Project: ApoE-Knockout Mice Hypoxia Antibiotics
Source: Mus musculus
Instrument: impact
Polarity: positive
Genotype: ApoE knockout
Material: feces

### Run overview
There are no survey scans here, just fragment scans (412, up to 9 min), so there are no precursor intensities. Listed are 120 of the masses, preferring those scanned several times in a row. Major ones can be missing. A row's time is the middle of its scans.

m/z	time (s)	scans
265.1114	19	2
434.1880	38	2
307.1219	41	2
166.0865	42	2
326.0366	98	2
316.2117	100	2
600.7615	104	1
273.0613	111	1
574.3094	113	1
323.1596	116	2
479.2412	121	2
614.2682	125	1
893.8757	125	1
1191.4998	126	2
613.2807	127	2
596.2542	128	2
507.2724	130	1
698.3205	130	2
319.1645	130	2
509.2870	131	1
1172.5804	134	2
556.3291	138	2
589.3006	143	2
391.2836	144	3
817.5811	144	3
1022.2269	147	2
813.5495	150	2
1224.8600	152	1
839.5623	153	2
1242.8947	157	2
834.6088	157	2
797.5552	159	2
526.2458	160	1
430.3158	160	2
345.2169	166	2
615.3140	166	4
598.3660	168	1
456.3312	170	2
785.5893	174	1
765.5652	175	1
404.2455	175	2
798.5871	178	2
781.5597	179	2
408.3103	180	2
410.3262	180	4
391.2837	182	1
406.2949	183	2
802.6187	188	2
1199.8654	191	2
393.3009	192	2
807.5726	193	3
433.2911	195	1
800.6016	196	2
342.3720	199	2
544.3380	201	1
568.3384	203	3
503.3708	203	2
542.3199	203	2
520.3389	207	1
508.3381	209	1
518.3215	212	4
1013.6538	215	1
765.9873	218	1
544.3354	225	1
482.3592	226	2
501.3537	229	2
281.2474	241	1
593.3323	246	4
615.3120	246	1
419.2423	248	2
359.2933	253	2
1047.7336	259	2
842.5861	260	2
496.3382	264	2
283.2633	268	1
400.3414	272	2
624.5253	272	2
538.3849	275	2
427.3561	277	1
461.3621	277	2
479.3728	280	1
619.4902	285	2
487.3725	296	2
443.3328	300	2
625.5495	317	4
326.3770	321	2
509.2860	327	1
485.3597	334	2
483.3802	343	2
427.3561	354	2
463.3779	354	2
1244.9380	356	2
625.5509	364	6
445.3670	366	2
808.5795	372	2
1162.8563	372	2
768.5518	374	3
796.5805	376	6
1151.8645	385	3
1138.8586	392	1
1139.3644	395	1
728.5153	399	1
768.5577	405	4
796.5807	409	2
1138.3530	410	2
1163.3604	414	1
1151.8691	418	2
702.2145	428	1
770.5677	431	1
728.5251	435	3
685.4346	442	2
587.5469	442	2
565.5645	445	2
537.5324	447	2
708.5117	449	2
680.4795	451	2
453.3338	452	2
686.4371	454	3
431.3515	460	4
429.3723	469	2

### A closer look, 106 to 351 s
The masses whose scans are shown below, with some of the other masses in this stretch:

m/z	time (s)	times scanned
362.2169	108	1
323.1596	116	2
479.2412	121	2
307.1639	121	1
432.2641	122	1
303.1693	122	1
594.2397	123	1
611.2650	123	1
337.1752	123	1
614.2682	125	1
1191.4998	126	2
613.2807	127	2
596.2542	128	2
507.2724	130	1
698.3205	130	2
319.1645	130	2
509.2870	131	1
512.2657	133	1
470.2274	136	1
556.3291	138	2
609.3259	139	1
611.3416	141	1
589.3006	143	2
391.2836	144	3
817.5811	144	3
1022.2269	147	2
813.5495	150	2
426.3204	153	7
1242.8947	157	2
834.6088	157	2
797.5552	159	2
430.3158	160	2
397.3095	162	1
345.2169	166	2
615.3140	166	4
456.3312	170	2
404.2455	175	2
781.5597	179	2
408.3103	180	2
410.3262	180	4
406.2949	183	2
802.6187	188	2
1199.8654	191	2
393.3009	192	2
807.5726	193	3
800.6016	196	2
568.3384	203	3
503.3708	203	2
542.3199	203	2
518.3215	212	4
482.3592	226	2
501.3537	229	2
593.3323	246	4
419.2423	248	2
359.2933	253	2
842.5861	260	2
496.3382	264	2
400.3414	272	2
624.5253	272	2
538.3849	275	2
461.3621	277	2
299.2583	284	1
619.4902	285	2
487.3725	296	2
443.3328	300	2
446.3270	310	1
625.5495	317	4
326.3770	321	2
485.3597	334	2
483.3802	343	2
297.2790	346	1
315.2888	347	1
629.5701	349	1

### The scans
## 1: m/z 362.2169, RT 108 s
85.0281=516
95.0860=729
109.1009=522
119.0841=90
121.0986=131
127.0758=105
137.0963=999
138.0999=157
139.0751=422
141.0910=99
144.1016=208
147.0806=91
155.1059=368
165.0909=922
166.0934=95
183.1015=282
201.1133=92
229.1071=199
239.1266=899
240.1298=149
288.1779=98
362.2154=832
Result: [M+H]+ of CAR 10:1;O3, C17H31NO7. Confidence 0.93.
Peak formulas, by exact mass:
362.2154: C17H32NO7+ precursor
288.1779: C14H26NO5+
229.1071: C11H17O5+
183.1015: C10H15O3+
165.0909: C10H13O2+
155.1059: C9H15O2+
147.0806: C10H11O+
144.1016: C7H14NO2+
141.0910: C8H13O2+
139.0751: C8H11O2+
137.0963: C9H13O+
127.0758: C7H11O2+
119.0841: C9H11+
109.1009: C8H13+
95.0860: C7H11+
85.0281: C4H5O2+

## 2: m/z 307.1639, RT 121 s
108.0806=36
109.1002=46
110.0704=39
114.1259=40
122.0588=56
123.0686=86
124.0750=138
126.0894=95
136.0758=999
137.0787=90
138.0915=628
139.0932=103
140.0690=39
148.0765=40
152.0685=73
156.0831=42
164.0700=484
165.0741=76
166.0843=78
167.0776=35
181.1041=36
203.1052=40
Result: Tentative composition C16H23N2O4+. This scan alone may not settle the call. Confidence 0.73.
Peak formulas, by exact mass:
203.1052: C13H15O2+
164.0700: C9H10NO2+
138.0915: C8H12NO+
136.0758: C8H10NO+
124.0750: C7H10NO+
122.0588: C7H8NO+
109.1002: C8H13+

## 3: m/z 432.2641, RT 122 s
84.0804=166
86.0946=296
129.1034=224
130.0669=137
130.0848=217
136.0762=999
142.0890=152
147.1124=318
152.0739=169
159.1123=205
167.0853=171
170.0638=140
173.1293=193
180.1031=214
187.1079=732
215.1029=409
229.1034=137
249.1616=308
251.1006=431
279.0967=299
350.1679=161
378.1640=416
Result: Low-mass fragments fit 136.0762 C8H10NO+, 84.0804 C5H10N+. Often a marker: 136.0762 (tyrosine immonium), 84.0804 (lysine or pipecolate immonium); isomers are possible. Formula: undetermined. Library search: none.

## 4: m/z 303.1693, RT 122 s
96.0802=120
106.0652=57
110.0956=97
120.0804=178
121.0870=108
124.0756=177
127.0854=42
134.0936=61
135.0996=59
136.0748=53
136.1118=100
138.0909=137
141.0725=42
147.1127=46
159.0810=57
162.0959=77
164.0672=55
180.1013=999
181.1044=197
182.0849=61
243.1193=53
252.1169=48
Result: Ion C17H23N2O3+, likely [M+H]+ of C17H22N2O3; structure open. This scan alone may not settle the call. Confidence 0.76.
Peak formulas, by exact mass:
180.1013: C10H14NO2+
159.0810: C11H11O+
147.1127: C6H15N2O2+
138.0909: C8H12NO+
136.1118: C9H14N+
136.0748: C8H10NO+
127.0854: C6H11N2O+
124.0756: C7H10NO+
120.0804: C8H10N+
110.0956: C7H12N+
106.0652: C7H8N+
96.0802: C6H10N+

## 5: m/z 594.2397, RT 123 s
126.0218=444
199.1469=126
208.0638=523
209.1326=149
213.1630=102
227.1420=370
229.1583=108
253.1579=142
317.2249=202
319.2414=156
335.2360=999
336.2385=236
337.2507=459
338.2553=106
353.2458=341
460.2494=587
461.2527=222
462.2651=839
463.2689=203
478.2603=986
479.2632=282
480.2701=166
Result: Tentative composition C26H44NO10S2+. Confidence 0.64.
Peak formulas, by exact mass:
480.2701: C26H40O8+•
478.2603: C22H40NO10+
460.2494: C23H40O7S+•
353.2458: C24H33O2+
337.2507: C24H33O+
335.2360: C24H31O+
319.2414: C24H31+
317.2249: C24H29+
253.1579: C18H21O+
229.1583: C16H21O+
227.1420: C16H19O+
213.1630: C16H21+
209.1326: C16H17+
208.0638: C7H14NO4S+
199.1469: C15H19+
126.0218: C2H8NO3S+

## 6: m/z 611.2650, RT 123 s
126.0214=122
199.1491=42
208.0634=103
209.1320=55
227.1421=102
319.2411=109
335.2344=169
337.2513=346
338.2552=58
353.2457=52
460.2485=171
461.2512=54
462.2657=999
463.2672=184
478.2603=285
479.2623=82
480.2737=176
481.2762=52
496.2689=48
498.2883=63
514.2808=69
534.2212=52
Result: Ion C26H47N2O10S2+, likely [M+NH4]+ of C26H43NO10S2; structure open. This scan alone may not settle the call. Confidence 0.78.
Peak formulas, by exact mass:
534.2212: C24H40NO8S2+
514.2808: C26H44NO7S+
478.2603: C22H40NO10+
462.2657: C22H40NO9+
460.2485: C23H40O7S+•
227.1421: C16H19O+
208.0634: C7H14NO4S+
199.1491: C15H19+
126.0214: C2H8NO3S+

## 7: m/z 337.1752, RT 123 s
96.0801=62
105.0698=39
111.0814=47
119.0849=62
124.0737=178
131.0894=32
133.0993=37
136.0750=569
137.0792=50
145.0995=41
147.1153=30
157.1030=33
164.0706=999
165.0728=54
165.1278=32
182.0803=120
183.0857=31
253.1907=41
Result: Tentative composition C17H25N2O5+. Confidence 0.54.
Peak formulas, by exact mass:
253.1907: C14H25N2O2+
182.0803: C9H12NO3+
164.0706: C9H10NO2+
136.0750: C8H10NO+
119.0849: C9H11+
111.0814: C7H11O+
96.0801: C6H10N+

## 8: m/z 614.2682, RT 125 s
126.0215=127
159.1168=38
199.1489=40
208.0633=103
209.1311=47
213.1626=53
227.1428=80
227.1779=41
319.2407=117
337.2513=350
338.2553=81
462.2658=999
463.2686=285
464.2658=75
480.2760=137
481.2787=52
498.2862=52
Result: Tentative composition C26H48NO11S2+. Another ion of the same compound would help confirm this. Confidence 0.53.
Peak formulas, by exact mass:
480.2760: C22H42NO10+
462.2658: C22H40NO9+
337.2513: C24H33O+
319.2407: C24H31+
227.1779: C17H23+
227.1428: C16H19O+
213.1626: C16H21+
209.1311: C16H17+
208.0633: C7H14NO4S+
126.0215: C2H8NO3S+

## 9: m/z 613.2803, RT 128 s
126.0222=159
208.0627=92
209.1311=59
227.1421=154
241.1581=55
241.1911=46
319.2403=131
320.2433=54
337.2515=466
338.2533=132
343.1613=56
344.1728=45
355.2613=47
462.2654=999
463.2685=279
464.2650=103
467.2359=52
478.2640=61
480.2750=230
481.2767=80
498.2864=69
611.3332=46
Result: Tentatively 3-Sulfocholyltaurine, CC(CCC(=O)NCCS(=O)(=O)O)C1CCC2C3C(O)CC4CC(OS(=O)(=O)O)CCC4(C)C3CC(O)C12C or a related isomer (C26H45NO10S2, [M+NH4]+). Confidence 0.52.
Candidates for C26H45NO10S2 [M+NH4]+, with the chance of each:
3-Sulfocholyltaurine, CC(CCC(=O)NCCS(=O)(=O)O)C1CCC2C3C(O)CC4CC(OS(=O)(=O)O)CCC4(C)C3CC(O)C12C, p=28%
CC(CCC(=O)NCCS(=O)(=O)O)C1CCC2C3C(OS(=O)(=O)O)CC4CC(O)CCC4(C)C3CC(O)C12C, p=14%
CC(CCC(=O)NCCS(=O)(=O)O)C1CCC2C3C(O)CC4CC(O)CCC4(C)C3CC(OS(=O)(=O)O)C12C (in silico), p=3%
not listed, p=55%
Peak formulas, by exact mass:
462.2654: C22H40NO9+
355.2613: C24H35O2+
241.1911: C13H25N2O2+
241.1581: C17H21O+
227.1421: C16H19O+
208.0627: C7H14NO4S+
126.0222: C2H8NO3S+

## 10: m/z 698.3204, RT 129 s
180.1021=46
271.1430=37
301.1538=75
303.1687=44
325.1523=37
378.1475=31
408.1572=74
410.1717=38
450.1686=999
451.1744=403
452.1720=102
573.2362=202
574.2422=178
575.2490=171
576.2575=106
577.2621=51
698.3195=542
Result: Ion C35H48N5O8S+, likely [M+H]+ of C35H47N5O8S; structure open. Confidence 0.74.
Candidates for C35H47N5O8S [M+H]+, with the chance of each:
C=CC1=C(C)C(Cc2[nH]c(Cc3[nH]c(CC4NC(=O)C(CC)=C4C)c(C)c3CCC(=O)O)c(CCC(=O)NCCS(=O)(=O)O)c2C)NC1=O (in silico), p=15%
not listed, p=85%
Peak formulas, by exact mass:
698.3195: C35H48N5O8S+ precursor
450.1686: C21H28N3O6S+
303.1687: C17H23N2O3+
180.1021: C10H14NO2+

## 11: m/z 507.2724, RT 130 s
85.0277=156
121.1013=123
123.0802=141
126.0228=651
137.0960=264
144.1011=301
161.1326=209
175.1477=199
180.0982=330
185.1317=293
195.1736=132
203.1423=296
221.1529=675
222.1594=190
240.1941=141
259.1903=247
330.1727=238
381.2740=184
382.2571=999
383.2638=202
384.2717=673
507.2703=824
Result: Tentative composition C23H43N2O8S+. Confidence 0.54.
Candidates for C23H42N2O8S [M+H]+, with the chance of each:
C[N+](C)(C)CC(CC(=O)[O-])OC(=O)CCCCCCCC=CCCCC(=O)NCCS(=O)(=O)O (in silico), p=19%
not listed, p=81%
Peak formulas, by exact mass:
507.2703: C23H43N2O8S+ precursor
384.2717: C21H38NO5+
383.2638: C18H39O8+
382.2571: C21H36NO5+
381.2740: C21H37N2O4+
330.1727: C16H28NO4S+
259.1903: C14H27O4+
240.1941: C14H26NO2+
222.1594: C14H22O2+•
221.1529: C14H21O2+
203.1423: C14H19O+
195.1736: C13H23O+
185.1317: C14H17+
175.1477: C13H19+
161.1326: C12H17+
144.1011: C7H14NO2+
137.0960: C9H13O+
126.0228: C2H8NO3S+
123.0802: C8H11O+
121.1013: C9H13+
85.0277: C4H5O2+

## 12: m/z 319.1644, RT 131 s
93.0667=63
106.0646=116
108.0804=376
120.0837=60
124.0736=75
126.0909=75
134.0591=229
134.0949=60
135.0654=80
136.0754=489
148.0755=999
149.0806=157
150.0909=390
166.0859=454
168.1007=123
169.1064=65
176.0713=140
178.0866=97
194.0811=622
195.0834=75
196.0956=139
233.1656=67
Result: Tentative composition C17H23N2O4+. Confidence 0.88.
Peak formulas, by exact mass:
233.1656: C14H21N2O+
196.0956: C10H14NO3+
194.0811: C10H12NO3+
178.0866: C10H12NO2+
176.0713: C10H10NO2+
168.1007: C9H14NO2+
166.0859: C9H12NO2+
150.0909: C9H12NO+
148.0755: C9H10NO+
136.0754: C8H10NO+
134.0591: C8H8NO+
126.0909: C7H12NO+
108.0804: C7H10N+
106.0646: C7H8N+
93.0667: C2H9N2O2+

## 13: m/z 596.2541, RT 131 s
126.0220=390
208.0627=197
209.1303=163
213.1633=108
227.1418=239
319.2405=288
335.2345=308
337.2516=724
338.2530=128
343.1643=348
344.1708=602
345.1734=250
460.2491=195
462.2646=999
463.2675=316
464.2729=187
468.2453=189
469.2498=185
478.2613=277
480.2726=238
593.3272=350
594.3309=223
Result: Comes out with scan 9, and together they fit one molecule, C26H45NO10S2, as [M+NH4]+ there and [M+H]+ here. Tentatively 3-Sulfocholyltaurine, CC(CCC(=O)NCCS(=O)(=O)O)C1CCC2C3C(O)CC4CC(OS(=O)(=O)O)CCC4(C)C3CC(O)C12C or a related isomer (C26H45NO10S2, [M+H]+). Confidence 0.52.
Candidates for C26H45NO10S2 [M+H]+, with the chance of each:
3-Sulfocholyltaurine, CC(CCC(=O)NCCS(=O)(=O)O)C1CCC2C3C(O)CC4CC(OS(=O)(=O)O)CCC4(C)C3CC(O)C12C, p=42%
CC(CCC(=O)NCCS(=O)(=O)O)C1CCC2C3C(OS(=O)(=O)O)CC4CC(O)CCC4(C)C3CC(O)C12C, p=6%
not listed, p=52%
Peak formulas, by exact mass:
468.2453: C21H42NO6S2+
460.2491: C23H40O7S+•
337.2516: C24H33O+
335.2345: C24H31O+
319.2405: C24H31+
227.1418: C16H19O+
213.1633: C16H21+
208.0627: C7H14NO4S+
126.0220: C2H8NO3S+

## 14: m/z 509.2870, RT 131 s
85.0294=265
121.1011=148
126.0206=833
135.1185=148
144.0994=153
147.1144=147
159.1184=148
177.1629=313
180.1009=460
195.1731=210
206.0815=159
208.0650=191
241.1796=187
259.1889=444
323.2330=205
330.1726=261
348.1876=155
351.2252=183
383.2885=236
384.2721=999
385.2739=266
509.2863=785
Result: Ion C23H45N2O8S+, likely [M+H]+ of C23H44N2O8S; structure open. Confidence 0.90. Likely class: Fatty Acyls. This scan alone may not settle the call.
Candidates for C23H44N2O8S [M+H]+, with the chance of each:
C[N+](C)(C)CC(CC(=O)[O-])OC(=O)CCCCCCCCCCCCC(=O)NCCS(=O)(=O)O (in silico), p=18%
not listed, p=82%
Peak formulas, by exact mass:
509.2863: C23H45N2O8S+ precursor
384.2721: C21H38NO5+
383.2885: C21H39N2O4+
330.1726: C16H28NO4S+
323.2330: C18H31N2O3+
259.1889: C14H27O4+
241.1796: C14H25O3+
208.0650: C7H14NO4S+
206.0815: C11H12NO3+
195.1731: C13H23O+
180.1009: C10H14NO2+
177.1629: C13H21+
121.1011: C9H13+
85.0294: C4H5O2+

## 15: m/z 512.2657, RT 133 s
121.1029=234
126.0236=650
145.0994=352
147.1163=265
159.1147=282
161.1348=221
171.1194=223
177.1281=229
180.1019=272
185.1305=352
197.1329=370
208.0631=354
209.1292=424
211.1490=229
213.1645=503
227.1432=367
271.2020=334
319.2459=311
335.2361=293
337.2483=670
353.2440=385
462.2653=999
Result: Ion formula C26H42NO7S+; adduct and structure open. This scan alone may not settle the call.

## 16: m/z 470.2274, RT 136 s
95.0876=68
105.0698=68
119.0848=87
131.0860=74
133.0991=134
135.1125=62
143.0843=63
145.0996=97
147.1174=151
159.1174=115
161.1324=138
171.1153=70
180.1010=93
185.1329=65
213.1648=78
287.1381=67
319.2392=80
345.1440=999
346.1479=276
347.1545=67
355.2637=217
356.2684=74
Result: Low-mass fragments fit 161.1324 C12H17+, 159.1174 C12H15+, 147.1174 C11H15+, 131.0860 C10H11+, 119.0848 C9H11+, 105.0698 C8H9+. Formula: undetermined. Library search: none.

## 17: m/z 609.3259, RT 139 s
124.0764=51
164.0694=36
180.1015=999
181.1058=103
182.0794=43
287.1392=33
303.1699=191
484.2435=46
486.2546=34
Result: Ion C33H45N4O7+, likely [M+H]+ of C33H44N4O7; structure open. Confidence 0.86.
Peak formulas, by exact mass:
484.2435: C26H34N3O6+
303.1699: C17H23N2O3+
180.1015: C10H14NO2+
124.0764: C7H10NO+

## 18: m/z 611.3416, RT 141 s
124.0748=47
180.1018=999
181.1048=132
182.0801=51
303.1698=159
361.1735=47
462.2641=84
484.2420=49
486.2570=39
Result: Ion C33H47N4O7+, likely [M+H]+ of C33H46N4O7; structure open. Confidence 0.81.
Peak formulas, by exact mass:
484.2420: C26H34N3O6+
462.2641: C29H36NO4+
303.1698: C17H23N2O3+
182.0801: C9H12NO3+
180.1018: C10H14NO2+
124.0748: C7H10NO+

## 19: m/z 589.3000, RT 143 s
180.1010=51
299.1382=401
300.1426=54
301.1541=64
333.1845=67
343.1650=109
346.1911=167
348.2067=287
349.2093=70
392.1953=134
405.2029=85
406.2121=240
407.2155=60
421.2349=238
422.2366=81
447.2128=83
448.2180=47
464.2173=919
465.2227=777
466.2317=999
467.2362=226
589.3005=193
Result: Ion C33H41N4O6+, likely [M+H]+ of C33H40N4O6; structure open. Confidence 0.87. Likely class: Tetrapyrroles and derivatives.
Candidates for C33H40N4O6 [M+H]+, with the chance of each:
CC=C1C(=CC2=NC(=Cc3[nH]c(CC4NC(=O)C(CC)=C4C)c(C)c3CCC(=O)O)C(CCC(=O)O)=C2C)NC(=O)C1C (in silico), p=13%
not listed, p=87%
Peak formulas, by exact mass:
589.3005: C33H41N4O6+ precursor
466.2317: C26H32N3O5+
465.2227: C28H33O6+
464.2173: C26H30N3O5+
447.2128: C28H31O5+
406.2121: C24H28N3O3+
392.1953: C23H26N3O3+
348.2067: C22H26N3O+
346.1911: C22H24N3O+
343.1650: C19H23N2O4+
333.1845: C23H25O2+
301.1541: C17H21N2O3+
299.1382: C17H19N2O3+
180.1010: C10H14NO2+

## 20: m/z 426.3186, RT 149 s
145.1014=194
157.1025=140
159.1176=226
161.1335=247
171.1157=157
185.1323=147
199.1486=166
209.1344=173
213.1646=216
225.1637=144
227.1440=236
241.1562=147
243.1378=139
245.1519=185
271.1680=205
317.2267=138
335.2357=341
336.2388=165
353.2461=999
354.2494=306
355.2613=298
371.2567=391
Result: Ion formula C24H44NO5+; adduct and structure open. Much of the strong signal is not assigned to this ion.

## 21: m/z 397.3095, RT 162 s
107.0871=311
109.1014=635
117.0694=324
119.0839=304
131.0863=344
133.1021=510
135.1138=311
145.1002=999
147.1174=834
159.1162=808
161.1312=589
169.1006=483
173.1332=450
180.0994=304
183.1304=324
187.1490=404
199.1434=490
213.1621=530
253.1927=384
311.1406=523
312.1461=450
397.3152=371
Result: Ion formula C27H41O2+; adduct and structure open. Confidence 0.97. Likely class: Steroids and steroid derivatives.
Peak formulas, by exact mass:
253.1927: C19H25+
213.1621: C16H21+
187.1490: C14H19+
173.1332: C13H17+
169.1006: C13H13+
161.1312: C12H17+
159.1162: C12H15+
147.1174: C11H15+
145.1002: C11H13+
133.1021: C10H13+
131.0863: C10H11+
117.0694: C9H9+
109.1014: C8H13+

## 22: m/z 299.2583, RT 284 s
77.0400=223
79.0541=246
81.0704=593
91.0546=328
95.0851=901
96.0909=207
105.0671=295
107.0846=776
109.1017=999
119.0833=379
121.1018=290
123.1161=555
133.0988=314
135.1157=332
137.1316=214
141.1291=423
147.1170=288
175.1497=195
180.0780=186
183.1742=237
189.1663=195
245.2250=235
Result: Ion formula C18H35O3+; adduct and structure open. Confidence 0.99.
Candidates for C18H34O3 [M+H]+, with the chance of each:
FA 18:1+1O, CCCCCCCCC1OC1CCCCCCCC(=O)O, p=27%
not listed, p=73%
Peak formulas, by exact mass:
245.2250: C18H29+
183.1742: C12H23O+
147.1170: C11H15+
137.1316: C10H17+
135.1157: C10H15+
123.1161: C9H15+
121.1018: C9H13+
109.1017: C8H13+
107.0846: C8H11+
95.0851: C7H11+
91.0546: C7H7+
81.0704: C6H9+
79.0541: C6H7+

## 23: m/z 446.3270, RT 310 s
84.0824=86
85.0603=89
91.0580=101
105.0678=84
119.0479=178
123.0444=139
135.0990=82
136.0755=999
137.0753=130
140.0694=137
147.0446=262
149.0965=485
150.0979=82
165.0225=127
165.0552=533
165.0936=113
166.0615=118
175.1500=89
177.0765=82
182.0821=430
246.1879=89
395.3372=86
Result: C27H43NO4, [M+H]+: FA 18:1 amide of tyrosine or an isomer (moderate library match).
Peak formulas, by exact mass:
182.0821: C9H12NO3+
165.0552: C9H9O3+
147.0446: C9H7O2+
136.0755: C8H10NO+
123.0444: C7H7O2+
119.0479: C8H7O+

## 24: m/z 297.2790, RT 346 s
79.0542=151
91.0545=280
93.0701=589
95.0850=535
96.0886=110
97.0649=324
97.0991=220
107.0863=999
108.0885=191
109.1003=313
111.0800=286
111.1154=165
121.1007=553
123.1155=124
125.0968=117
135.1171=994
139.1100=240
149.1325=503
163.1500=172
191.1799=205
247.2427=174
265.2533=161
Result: Ion formula C19H37O2+; adduct and structure open. Confidence 1.00.
Peak formulas, by exact mass:
265.2533: C18H33O+
247.2427: C18H31+
149.1325: C11H17+
135.1171: C10H15+
125.0968: C8H13O+
123.1155: C9H15+
121.1007: C9H13+
111.1154: C8H15+
111.0800: C7H11O+
109.1003: C8H13+
107.0863: C8H11+
97.0649: C6H9O+
95.0850: C7H11+
93.0701: C7H9+
91.0545: C7H7+
79.0542: C6H7+

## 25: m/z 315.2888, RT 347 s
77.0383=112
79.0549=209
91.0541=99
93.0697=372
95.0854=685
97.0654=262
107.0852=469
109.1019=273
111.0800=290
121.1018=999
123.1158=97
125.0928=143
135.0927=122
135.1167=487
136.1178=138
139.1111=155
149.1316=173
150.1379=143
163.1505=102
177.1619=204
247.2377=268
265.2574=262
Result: Ion C19H39O3+, likely [M+H]+ of C19H38O3; structure open. Confidence 0.96. Likely class: Fatty Acyls.
Peak formulas, by exact mass:
149.1316: C11H17+
139.1111: C9H15O+
135.1167: C10H15+
123.1158: C9H15+
121.1018: C9H13+
111.0800: C7H11O+
109.1019: C8H13+
107.0852: C8H11+
97.0654: C6H9O+
95.0854: C7H11+
93.0697: C7H9+
91.0541: C7H7+
79.0549: C6H7+
77.0383: C6H5+

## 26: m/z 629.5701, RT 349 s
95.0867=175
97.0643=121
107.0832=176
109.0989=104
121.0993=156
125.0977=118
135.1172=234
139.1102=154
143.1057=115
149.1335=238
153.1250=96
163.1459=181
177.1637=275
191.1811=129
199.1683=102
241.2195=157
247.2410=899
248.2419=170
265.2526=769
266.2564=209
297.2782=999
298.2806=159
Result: Ion formula C38H77O6+; adduct and structure open. Confidence 0.99. Likely class: Fatty Acyls.
Peak formulas, by exact mass:
297.2782: C19H37O2+
265.2526: C18H33O+
247.2410: C18H31+
199.1683: C12H23O2+
177.1637: C13H21+
143.1057: C8H15O2+
139.1102: C9H15O+
135.1172: C10H15+
97.0643: C6H9O+

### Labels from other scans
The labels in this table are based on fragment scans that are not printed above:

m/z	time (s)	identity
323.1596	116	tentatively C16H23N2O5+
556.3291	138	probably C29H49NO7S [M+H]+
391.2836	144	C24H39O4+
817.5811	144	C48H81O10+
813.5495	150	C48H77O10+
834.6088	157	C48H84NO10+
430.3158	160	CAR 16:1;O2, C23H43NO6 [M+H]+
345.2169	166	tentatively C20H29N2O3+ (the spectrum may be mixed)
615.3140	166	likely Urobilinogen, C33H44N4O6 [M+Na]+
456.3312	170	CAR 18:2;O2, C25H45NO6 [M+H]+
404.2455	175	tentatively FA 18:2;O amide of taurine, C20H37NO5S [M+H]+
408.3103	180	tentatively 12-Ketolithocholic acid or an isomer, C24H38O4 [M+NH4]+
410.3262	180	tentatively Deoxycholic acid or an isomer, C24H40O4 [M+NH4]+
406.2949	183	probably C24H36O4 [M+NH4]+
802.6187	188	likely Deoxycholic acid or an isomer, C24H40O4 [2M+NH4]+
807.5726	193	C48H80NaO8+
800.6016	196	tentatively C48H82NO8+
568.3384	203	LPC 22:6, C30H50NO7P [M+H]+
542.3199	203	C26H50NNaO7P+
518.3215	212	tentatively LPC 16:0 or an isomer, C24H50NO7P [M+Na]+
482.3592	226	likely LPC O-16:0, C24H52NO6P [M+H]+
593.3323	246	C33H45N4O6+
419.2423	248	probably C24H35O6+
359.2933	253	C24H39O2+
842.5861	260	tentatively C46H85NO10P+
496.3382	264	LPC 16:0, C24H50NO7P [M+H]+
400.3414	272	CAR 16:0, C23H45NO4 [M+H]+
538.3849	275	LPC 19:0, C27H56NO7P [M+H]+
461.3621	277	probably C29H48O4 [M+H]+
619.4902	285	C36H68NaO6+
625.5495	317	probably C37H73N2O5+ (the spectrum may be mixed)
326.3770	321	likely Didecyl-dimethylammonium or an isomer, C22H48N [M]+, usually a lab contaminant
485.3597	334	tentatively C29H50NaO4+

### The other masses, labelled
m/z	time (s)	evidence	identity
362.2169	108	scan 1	CAR 10:1;O3, C17H31NO7 [M+H]+
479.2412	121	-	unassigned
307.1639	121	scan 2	tentatively C16H23N2O4+
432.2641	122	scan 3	unassigned
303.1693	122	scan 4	probably C17H22N2O3 [M+H]+
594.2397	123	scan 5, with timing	probably [M+H]+ of the molecule that gives 611.2650 (C26H43NO10S2)
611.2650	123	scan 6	probably C26H43NO10S2 [M+NH4]+
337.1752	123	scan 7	tentatively C17H25N2O5+
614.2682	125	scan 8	tentatively C26H48NO11S2+
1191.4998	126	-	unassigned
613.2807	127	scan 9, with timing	probably [M+NH4]+ of the molecule that gives 596.2542 (tentatively 3-Sulfocholyltaurine or an isomer)
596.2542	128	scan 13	tentatively 3-Sulfocholyltaurine or an isomer, C26H45NO10S2 [M+H]+
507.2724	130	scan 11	tentatively C23H43N2O8S+
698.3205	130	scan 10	probably C35H47N5O8S [M+H]+
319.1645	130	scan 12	tentatively C17H23N2O4+
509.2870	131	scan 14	probably C23H44N2O8S [M+H]+
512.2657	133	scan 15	probably C26H42NO7S+
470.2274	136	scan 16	unassigned
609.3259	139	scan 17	probably C33H44N4O7 [M+H]+
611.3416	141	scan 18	probably C33H46N4O7 [M+H]+
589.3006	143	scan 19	probably C33H40N4O6 [M+H]+
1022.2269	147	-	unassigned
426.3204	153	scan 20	probably C24H44NO5+ (the spectrum may be mixed)
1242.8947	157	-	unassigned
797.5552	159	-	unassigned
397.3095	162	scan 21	C27H41O2+
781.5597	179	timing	probably [2M+H]+ of the molecule that gives 408.3103 (tentatively 12-Ketolithocholic acid or an isomer)
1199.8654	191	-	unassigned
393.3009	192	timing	probably [M+H]+ of the molecule that gives 802.6187 (likely Deoxycholic acid or an isomer)
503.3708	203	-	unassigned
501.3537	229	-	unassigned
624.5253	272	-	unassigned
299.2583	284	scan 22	C18H35O3+
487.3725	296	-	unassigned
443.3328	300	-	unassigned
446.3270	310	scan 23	tentatively FA 18:1 amide of tyrosine or an isomer, C27H43NO4 [M+H]+
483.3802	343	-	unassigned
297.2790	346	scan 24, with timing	probably [M+H-H2O]+ of the molecule that gives 315.2888 (C19H38O3)
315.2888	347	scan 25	probably C19H38O3 [M+H]+
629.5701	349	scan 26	C38H77O6+

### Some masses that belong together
- At 123 s, 2 masses probably come from one molecule, C26H43NO10S2: 611.2650 [M+NH4]+ and 594.2397 [M+H]+.
- At 128 s, 2 masses probably come from one molecule, tentatively 3-Sulfocholyltaurine or an isomer (C26H45NO10S2): 596.2542 [M+H]+ and 613.2807 [M+NH4]+.
- At 180 s, 2 masses probably come from one molecule, tentatively 12-Ketolithocholic acid or an isomer (C24H38O4): 408.3103 [M+NH4]+ and 781.5597 [2M+H]+.
- At 188 s, 2 masses probably come from one molecule, likely Deoxycholic acid or an isomer (C24H40O4): 802.6187 [2M+NH4]+ and 393.3009 [M+H]+.
- At 347 s, 2 masses probably come from one molecule, C19H38O3: 315.2888 [M+H]+ and 297.2790 [M+H-H2O]+.